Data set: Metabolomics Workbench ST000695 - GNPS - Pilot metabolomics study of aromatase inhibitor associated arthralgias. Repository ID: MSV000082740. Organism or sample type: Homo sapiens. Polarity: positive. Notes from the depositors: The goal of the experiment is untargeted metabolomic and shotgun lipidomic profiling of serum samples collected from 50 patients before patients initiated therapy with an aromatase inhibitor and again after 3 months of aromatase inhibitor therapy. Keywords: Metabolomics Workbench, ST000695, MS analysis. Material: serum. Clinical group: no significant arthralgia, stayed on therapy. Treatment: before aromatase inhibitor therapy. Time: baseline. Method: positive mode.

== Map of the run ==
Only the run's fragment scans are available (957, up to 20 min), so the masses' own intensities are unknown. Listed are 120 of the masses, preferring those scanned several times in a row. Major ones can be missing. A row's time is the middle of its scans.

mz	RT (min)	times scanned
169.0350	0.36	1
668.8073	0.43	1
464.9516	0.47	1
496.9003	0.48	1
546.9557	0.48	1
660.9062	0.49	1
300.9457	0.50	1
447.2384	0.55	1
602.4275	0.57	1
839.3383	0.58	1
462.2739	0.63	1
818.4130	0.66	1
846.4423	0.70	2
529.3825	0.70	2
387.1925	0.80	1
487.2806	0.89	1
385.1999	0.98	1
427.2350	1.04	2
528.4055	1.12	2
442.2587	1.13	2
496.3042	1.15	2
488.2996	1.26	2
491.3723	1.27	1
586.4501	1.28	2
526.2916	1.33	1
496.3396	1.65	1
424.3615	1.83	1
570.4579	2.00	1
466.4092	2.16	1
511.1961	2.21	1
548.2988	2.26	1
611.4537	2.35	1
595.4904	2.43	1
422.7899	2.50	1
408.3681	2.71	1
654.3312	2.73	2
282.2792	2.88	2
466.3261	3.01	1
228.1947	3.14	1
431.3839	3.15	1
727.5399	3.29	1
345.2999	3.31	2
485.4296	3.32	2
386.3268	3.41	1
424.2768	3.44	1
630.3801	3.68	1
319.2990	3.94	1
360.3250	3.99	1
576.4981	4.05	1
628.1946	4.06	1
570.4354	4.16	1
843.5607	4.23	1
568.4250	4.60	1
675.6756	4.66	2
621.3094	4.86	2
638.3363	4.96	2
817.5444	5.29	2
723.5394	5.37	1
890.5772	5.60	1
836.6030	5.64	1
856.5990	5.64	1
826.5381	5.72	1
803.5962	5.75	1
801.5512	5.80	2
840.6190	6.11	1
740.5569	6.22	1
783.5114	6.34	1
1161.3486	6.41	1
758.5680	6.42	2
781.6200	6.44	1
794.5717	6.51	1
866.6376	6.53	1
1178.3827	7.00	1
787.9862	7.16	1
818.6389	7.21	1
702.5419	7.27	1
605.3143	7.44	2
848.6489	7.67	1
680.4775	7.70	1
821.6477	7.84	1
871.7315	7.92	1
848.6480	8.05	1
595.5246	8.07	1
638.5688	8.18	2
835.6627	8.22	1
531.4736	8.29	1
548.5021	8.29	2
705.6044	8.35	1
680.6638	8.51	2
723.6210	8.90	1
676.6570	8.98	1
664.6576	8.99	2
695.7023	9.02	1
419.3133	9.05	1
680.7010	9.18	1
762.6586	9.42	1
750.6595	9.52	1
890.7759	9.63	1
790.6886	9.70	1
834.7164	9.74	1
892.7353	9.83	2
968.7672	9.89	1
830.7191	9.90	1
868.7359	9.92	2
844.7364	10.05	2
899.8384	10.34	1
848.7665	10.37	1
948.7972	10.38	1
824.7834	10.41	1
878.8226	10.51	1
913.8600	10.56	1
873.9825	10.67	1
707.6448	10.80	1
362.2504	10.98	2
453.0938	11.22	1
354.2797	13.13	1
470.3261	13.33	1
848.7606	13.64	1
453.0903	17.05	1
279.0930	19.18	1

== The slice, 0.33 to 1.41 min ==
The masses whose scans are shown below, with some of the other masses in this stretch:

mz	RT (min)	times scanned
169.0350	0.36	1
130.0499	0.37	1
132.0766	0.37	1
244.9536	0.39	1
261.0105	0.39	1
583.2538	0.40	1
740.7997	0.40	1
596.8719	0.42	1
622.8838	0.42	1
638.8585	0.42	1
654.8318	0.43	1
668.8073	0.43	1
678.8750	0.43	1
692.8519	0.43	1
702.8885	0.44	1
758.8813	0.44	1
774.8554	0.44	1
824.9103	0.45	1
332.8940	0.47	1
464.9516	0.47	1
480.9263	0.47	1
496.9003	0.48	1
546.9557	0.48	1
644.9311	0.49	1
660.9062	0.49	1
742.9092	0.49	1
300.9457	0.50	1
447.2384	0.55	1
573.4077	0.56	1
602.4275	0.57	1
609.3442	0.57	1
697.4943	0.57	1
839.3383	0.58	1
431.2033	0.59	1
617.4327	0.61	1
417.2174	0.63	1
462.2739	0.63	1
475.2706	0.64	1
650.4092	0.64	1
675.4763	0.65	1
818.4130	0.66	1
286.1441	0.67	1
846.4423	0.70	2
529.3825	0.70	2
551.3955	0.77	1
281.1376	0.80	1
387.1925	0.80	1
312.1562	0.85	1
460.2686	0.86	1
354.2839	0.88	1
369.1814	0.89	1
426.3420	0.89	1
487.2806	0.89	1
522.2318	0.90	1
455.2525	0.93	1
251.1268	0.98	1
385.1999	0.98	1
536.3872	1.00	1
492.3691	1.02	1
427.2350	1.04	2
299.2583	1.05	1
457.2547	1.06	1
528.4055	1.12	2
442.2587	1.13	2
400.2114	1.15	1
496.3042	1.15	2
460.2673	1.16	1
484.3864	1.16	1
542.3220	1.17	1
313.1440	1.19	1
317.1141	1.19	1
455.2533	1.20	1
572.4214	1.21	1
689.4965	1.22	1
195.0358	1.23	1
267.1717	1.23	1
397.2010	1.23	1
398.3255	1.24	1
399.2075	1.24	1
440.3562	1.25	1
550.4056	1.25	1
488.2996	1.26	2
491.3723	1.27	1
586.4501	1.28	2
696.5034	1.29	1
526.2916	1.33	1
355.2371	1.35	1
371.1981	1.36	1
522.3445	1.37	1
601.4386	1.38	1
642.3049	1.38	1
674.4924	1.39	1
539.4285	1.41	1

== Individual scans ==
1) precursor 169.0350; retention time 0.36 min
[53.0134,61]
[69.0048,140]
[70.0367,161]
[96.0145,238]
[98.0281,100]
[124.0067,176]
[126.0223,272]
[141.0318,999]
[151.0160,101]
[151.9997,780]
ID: By mass alone: 53.0134 C2HN2+.

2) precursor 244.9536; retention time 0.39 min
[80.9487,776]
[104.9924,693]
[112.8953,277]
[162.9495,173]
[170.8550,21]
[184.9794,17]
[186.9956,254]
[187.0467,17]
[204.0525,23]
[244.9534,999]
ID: Likely inorganic or metal-containing ion. Estimated probability 0.80.

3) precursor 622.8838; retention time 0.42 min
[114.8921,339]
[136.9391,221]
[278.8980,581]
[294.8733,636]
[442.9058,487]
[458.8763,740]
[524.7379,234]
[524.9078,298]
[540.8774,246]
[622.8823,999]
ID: Likely inorganic or metal-containing ion. Estimated probability 0.80.

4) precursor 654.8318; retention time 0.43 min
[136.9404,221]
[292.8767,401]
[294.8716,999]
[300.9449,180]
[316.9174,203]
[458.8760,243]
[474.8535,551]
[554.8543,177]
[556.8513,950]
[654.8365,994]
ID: Likely inorganic or metal-containing ion. Estimated probability 0.80.

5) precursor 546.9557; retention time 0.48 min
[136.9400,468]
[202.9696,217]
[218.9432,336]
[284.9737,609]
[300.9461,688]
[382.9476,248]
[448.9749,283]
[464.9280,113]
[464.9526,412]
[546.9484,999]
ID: Likely inorganic or metal-containing ion. Estimated probability 0.80.

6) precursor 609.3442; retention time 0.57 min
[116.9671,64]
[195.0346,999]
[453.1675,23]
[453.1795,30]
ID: Ion formula probably C27H54NaO13+. This ion alone may not settle the call.

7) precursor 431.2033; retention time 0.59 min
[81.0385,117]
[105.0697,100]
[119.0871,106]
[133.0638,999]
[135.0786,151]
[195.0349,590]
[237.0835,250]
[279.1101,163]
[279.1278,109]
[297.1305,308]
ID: Composition C24H31O7+; not identified further. This scan alone may not settle the call.

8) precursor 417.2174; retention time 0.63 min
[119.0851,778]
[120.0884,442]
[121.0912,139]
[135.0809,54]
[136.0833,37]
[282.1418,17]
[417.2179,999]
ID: Precursor ion composition C23H30FN2O4+; no structure assigned.
Assigned peaks:
- 417.2179 precursor
- 119.0851 C9H11+

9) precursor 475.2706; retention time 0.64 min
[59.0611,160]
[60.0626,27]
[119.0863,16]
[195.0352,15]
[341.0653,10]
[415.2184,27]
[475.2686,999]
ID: By mass alone: 119.0863 C9H11+, 59.0611 C2H7N2+.

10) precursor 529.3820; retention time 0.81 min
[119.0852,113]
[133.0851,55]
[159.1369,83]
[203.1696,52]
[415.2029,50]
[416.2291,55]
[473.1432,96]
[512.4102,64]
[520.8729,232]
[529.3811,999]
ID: Unassigned.

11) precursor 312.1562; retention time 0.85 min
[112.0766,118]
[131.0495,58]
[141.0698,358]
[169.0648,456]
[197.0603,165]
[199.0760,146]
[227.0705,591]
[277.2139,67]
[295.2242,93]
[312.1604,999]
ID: [M+H]+ of C19H21NO3, probably Piperettine, O=C(C=CC=CC=Cc1ccc2c(c1)OCO2)N1CCCCC1. Estimated probability 0.71. Class: Benzodioxoles.
Structure candidates for C19H21NO3 [M+H]+, most likely first:
- Piperettine, O=C(C=CC=CC=Cc1ccc2c(c1)OCO2)N1CCCCC1, p=0.71
- not listed, p=0.29
Assigned peaks:
- 312.1604 precursor
- 227.0705 C14H11O3+
- 199.0760 C13H11O2+
- 197.0603 C13H9O2+
- 169.0648 C12H9O+
- 141.0698 C11H9+
- 131.0495 C9H7O+
- 112.0766 C6H10NO+

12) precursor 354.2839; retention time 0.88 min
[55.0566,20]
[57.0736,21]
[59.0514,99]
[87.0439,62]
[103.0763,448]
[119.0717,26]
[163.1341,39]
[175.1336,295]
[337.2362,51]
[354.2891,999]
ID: By mass alone: 103.0763 C5H11O2+, 87.0439 C4H7O2+.

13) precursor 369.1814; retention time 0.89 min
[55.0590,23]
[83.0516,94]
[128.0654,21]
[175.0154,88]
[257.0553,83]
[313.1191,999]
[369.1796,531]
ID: Ion formula probably C21H25N2O4+. Estimated probability 0.73.
Assigned peaks:
- 369.1796 precursor
- 313.1191 C17H17N2O4+
- 257.0553 C13H9N2O4+

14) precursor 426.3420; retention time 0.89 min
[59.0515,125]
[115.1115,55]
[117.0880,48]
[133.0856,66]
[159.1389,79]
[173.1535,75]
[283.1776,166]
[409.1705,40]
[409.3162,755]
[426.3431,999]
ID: Ion C21H48NO7+, likely [M+NH4]+ of C21H44O7; structure open. Estimated probability 0.85. Class: Organooxygen compounds. This scan alone may not settle the call.
Structure candidates for C21H44O7 [M+NH4]+, most likely first:
- CCCCCCCCCOCCOCCOCCOCCOCCOCCO, p=0.36
- not listed, p=0.64
Assigned peaks:
- 426.3431 precursor
- 409.3162 C21H45O7+
- 283.1776 C12H27O7+
- 173.1535 C10H21O2+
- 159.1389 C9H19O2+
- 133.0856 C6H13O3+
- 115.1115 C7H15O+

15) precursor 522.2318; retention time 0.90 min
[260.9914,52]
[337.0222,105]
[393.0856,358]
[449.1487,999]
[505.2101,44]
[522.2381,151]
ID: Formula candidates: C23H40NO10S+, score 0.08.

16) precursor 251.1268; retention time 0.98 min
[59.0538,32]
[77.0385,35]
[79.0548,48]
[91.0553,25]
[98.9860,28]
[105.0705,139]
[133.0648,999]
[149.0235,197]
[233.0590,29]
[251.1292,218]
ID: Ion C14H19O4+, likely [M+H]+ of C14H18O4; structure open. Estimated probability 0.81. Class: Benzene and substituted derivatives.
Assigned peaks:
- 251.1292 precursor
- 149.0235 C8H5O3+
- 133.0648 C9H9O+
- 105.0705 C8H9+
- 79.0548 C6H7+

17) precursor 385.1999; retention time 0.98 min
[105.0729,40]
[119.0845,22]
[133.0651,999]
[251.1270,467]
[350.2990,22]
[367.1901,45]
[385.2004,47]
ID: Composition C23H29O5+; not identified further. Estimated probability 0.99.
Assigned peaks:
- 385.2004 precursor
- 367.1901 C23H27O4+
- 251.1270 C14H19O4+
- 133.0651 C9H9O+

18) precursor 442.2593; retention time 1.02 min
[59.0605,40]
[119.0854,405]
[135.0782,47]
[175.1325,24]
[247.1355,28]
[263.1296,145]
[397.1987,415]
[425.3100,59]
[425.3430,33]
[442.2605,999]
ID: Ion formula probably C26H36NO5+. Estimated probability 0.56.
Assigned peaks:
- 442.2605 precursor
- 397.1987 C24H29O5+
- 263.1296 C15H19O4+
- 175.1325 C9H19O3+
- 119.0854 C9H11+

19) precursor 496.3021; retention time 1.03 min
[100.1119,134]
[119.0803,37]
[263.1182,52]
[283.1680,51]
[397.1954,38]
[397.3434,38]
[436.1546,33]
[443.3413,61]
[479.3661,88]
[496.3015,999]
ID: By mass alone: 119.0803 C4H11N2O2+, 100.1119 C6H14N+.

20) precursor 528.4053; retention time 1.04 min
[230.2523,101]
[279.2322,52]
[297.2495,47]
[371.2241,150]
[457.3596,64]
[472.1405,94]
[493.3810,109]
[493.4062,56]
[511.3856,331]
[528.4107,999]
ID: Ion formula probably C26H58NO9+. This scan alone may not settle the call.

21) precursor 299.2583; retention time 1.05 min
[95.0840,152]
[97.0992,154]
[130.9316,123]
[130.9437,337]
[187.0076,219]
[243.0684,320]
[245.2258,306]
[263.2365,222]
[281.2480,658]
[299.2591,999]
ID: Ion formula probably C18H35O3+.

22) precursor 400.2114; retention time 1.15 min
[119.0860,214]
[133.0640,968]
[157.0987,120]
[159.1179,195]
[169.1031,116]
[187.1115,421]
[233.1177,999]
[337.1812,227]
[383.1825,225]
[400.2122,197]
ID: Ion C23H30NO5+, likely [M+NH4]+ of C23H26O5; structure open. Estimated probability 0.93.
Assigned peaks:
- 400.2122 precursor
- 383.1825 C23H27O5+
- 337.1812 C22H25O3+
- 233.1177 C14H17O3+
- 187.1115 C13H15O+
- 159.1179 C12H15+
- 133.0640 C9H9O+
- 119.0860 C9H11+

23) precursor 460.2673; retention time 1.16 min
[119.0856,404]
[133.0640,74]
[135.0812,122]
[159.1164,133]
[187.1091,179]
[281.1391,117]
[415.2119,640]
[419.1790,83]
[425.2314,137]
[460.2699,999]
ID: Ion C26H38NO6+, likely [M+NH4]+ of C26H34O6; structure open. This scan alone may not settle the call. Estimated probability 0.76.
Assigned peaks:
- 460.2699 precursor
- 425.2314 C26H33O5+
- 415.2119 C24H31O6+
- 281.1391 C15H21O5+
- 159.1164 C12H15+
- 135.0812 C9H11O+
- 133.0640 C9H9O+
- 119.0856 C9H11+

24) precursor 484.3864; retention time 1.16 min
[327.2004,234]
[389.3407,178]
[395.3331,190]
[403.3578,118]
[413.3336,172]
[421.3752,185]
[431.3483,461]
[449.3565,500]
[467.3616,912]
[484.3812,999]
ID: Precursor loses NH3 to 467.3616. Formula candidates: C30H50N3O2+, score 0.64. Assuming C30H50N3O2+: assigned ions: 467.3616 C30H47N2O2+, 449.3565 C30H45N2O+, 403.3578 C27H47O2+, 395.3331 C28H43O+, 389.3407 C26H45O2+.

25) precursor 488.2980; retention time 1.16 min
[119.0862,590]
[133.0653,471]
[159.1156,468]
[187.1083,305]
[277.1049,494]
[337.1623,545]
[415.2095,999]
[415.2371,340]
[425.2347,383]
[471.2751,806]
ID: Ion formula probably C28H42NO6+. This scan alone may not settle the call. Estimated probability 0.79.
Assigned peaks:
- 471.2751 C28H39O6+
- 425.2347 C26H33O5+
- 415.2095 C24H31O6+
- 337.1623 C18H25O6+
- 277.1049 C15H17O5+
- 159.1156 C12H15+
- 133.0653 C9H9O+
- 119.0862 C9H11+

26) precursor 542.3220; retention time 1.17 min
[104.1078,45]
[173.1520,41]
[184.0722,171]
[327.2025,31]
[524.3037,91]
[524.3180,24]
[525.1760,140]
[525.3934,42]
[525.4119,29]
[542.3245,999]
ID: Fragments are those of a lysophosphatidylcholine. Mass fits LPC 20:5, C28H48NO7P, as [M+H]+.
Assigned peaks:
- 542.3245 precursor
- 524.3180 C28H47NO6P+
- 184.0722 C5H15NO4P+
- 173.1520 C10H21O2+
- 104.1078 C5H14NO+

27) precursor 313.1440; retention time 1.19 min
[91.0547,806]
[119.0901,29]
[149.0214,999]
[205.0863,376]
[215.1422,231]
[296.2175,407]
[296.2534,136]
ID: Ion formula probably C19H21O4+. This scan alone may not settle the call.

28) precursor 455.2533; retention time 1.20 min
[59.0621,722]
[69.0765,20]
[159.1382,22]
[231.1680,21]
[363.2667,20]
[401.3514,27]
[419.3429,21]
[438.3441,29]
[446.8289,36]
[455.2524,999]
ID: Ion formula probably C26H35N2O5+. This ion alone may not settle the call.

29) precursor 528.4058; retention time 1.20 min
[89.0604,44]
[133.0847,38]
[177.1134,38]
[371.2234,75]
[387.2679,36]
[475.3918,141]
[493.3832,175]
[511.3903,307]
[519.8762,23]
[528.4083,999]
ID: Ion formula probably C26H58NO9+. This scan alone may not settle the call.

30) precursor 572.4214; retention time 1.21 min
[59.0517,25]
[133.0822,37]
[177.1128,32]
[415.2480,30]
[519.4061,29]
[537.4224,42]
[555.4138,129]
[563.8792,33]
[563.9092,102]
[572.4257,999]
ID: No annotation.

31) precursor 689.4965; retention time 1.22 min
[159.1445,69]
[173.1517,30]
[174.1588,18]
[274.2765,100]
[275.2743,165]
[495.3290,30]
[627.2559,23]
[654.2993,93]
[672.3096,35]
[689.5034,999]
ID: By mass alone: 174.1588 C8H20N3O+.

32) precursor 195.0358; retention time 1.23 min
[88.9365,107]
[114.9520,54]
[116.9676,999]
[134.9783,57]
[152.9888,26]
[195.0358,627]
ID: Likely inorganic or metal-containing ion. Estimated probability 0.80.

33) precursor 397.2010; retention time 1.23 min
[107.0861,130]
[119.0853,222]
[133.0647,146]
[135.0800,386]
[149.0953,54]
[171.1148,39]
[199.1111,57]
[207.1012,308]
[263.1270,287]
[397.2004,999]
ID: Ion formula probably C24H29O5+. Estimated probability 0.58.
Structure candidates for C24H30O6 [M+H-H2O]+, most likely first:
- Dimethyldibenzylidene sorbitol, Cc1ccc(C2OC3COC(c4ccc(C)c(C)c4)OC3C(C(O)CO)O2)cc1C, p=0.10
- Cc1cc(C)cc(C2OC3COC(c4cc(C)cc(C)c4)OC3C(C(O)CO)O2)c1, p=0.03
- not listed, p=0.87
Assigned peaks:
- 397.2004 precursor
- 263.1270 C15H19O4+
- 207.1012 C12H15O3+
- 199.1111 C14H15O+
- 149.0953 C10H13O+
- 135.0800 C9H11O+
- 133.0647 C9H9O+
- 119.0853 C9H11+
- 107.0861 C8H11+

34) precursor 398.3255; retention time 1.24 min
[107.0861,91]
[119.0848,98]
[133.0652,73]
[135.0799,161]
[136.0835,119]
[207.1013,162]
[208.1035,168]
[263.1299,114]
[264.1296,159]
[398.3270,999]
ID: Ion formula probably C23H44NO4+.

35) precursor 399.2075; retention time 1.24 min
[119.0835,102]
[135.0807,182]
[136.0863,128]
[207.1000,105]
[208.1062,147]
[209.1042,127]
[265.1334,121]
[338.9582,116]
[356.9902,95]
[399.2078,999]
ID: No confident match or formula.

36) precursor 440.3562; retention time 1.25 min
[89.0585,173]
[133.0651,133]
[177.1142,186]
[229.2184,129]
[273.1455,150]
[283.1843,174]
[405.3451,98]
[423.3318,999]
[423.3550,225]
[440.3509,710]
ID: Precursor loses NH3 to 423.3318. By mass alone: 89.0585 C4H9O2+. Possible markers: 89.0585 (polyethylene glycol unit).

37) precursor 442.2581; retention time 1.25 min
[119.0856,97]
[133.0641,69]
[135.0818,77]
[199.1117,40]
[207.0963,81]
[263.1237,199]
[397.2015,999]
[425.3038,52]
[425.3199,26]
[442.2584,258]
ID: Precursor loses C2H7N to 397.2015. By mass alone: 119.0856 C9H11+.

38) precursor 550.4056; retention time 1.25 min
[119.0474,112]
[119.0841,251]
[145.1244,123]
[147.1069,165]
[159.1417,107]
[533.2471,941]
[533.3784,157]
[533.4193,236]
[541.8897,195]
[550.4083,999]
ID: Precursor loses NH3 to 533.3784.

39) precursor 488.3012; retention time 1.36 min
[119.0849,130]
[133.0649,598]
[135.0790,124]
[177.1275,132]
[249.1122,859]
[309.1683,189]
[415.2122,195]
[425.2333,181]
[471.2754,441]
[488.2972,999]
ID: Ion formula probably C28H42NO6+. Estimated probability 0.89.
Assigned peaks:
- 488.2972 precursor
- 471.2754 C28H39O6+
- 425.2333 C26H33O5+
- 415.2122 C24H31O6+
- 309.1683 C17H25O5+
- 249.1122 C14H17O4+
- 177.1275 C12H17O+
- 135.0790 C9H11O+
- 133.0649 C9H9O+
- 119.0849 C9H11+

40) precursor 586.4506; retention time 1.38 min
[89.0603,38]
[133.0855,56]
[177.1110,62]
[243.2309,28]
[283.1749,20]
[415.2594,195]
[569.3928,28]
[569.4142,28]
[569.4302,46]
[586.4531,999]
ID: Ion C29H64NO10+, likely [M+NH4]+ of C29H60O10; structure open.

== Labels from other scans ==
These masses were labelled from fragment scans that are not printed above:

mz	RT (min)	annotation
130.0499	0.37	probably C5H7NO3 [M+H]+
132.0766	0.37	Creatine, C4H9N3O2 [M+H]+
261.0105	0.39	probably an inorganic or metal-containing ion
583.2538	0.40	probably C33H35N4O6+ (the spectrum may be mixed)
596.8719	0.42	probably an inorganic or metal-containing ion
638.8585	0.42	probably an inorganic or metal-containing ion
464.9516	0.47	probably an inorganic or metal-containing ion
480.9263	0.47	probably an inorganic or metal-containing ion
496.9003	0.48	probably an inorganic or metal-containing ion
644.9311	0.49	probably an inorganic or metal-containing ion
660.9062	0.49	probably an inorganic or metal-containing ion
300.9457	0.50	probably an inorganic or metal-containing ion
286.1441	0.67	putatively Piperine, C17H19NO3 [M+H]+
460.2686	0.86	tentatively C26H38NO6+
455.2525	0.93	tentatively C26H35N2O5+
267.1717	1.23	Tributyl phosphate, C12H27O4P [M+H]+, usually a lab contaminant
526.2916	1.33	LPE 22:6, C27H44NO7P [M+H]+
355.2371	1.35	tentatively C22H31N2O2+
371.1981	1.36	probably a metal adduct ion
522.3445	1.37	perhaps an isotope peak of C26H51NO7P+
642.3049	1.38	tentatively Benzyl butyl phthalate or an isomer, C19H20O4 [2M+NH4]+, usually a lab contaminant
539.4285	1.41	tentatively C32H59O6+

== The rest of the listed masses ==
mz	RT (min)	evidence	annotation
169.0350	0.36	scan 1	unknown
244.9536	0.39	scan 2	probably an inorganic or metal-containing ion
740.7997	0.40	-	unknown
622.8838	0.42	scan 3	probably an inorganic or metal-containing ion
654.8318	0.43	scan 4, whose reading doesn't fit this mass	unknown
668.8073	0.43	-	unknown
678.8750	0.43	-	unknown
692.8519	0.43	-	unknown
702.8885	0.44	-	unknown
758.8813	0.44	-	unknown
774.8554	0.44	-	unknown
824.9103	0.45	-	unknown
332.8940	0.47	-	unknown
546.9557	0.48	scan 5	probably an inorganic or metal-containing ion
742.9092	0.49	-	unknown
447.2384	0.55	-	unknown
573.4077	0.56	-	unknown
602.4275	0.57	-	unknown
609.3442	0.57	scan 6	tentatively C27H54NaO13+
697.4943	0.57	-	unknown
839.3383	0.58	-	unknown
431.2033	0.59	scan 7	probably C24H31O7+
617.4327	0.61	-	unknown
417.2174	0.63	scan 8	C23H30FN2O4+
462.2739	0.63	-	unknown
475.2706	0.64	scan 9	unknown
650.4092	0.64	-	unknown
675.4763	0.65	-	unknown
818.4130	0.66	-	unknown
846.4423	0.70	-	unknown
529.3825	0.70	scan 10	unknown
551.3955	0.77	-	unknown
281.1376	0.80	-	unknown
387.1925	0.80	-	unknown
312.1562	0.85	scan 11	likely Piperettine, C19H21NO3 [M+H]+
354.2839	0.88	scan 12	unknown
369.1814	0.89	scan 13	tentatively C21H25N2O4+
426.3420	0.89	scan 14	probably C21H44O7 [M+NH4]+
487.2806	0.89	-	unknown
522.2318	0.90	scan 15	unknown
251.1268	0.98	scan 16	probably C14H18O4 [M+H]+
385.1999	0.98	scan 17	C23H29O5+
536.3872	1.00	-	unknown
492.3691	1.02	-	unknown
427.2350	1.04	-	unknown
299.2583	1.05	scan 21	tentatively C18H35O3+
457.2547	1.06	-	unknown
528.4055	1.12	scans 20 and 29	tentatively C26H58NO9+
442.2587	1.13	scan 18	tentatively C26H36NO5+
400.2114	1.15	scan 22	probably C23H26O5 [M+NH4]+
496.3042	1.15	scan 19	unknown
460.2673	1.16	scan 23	probably C26H34O6 [M+NH4]+
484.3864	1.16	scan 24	unknown
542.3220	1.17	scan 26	LPC 20:5, C28H48NO7P [M+H]+
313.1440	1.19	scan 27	tentatively C19H21O4+
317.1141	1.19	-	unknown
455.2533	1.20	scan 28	tentatively C26H35N2O5+
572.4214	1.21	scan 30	unknown
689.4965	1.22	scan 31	unknown
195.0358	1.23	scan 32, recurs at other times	probably an inorganic or metal-containing ion (perhaps background, or a peak's tail)
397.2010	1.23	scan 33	tentatively C24H29O5+
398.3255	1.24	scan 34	tentatively C23H44NO4+
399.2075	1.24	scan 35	unknown
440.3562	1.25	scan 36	unknown
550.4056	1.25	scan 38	unknown
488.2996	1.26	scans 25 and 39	tentatively C28H42NO6+
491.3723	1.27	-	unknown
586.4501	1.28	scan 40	probably C29H60O10 [M+NH4]+
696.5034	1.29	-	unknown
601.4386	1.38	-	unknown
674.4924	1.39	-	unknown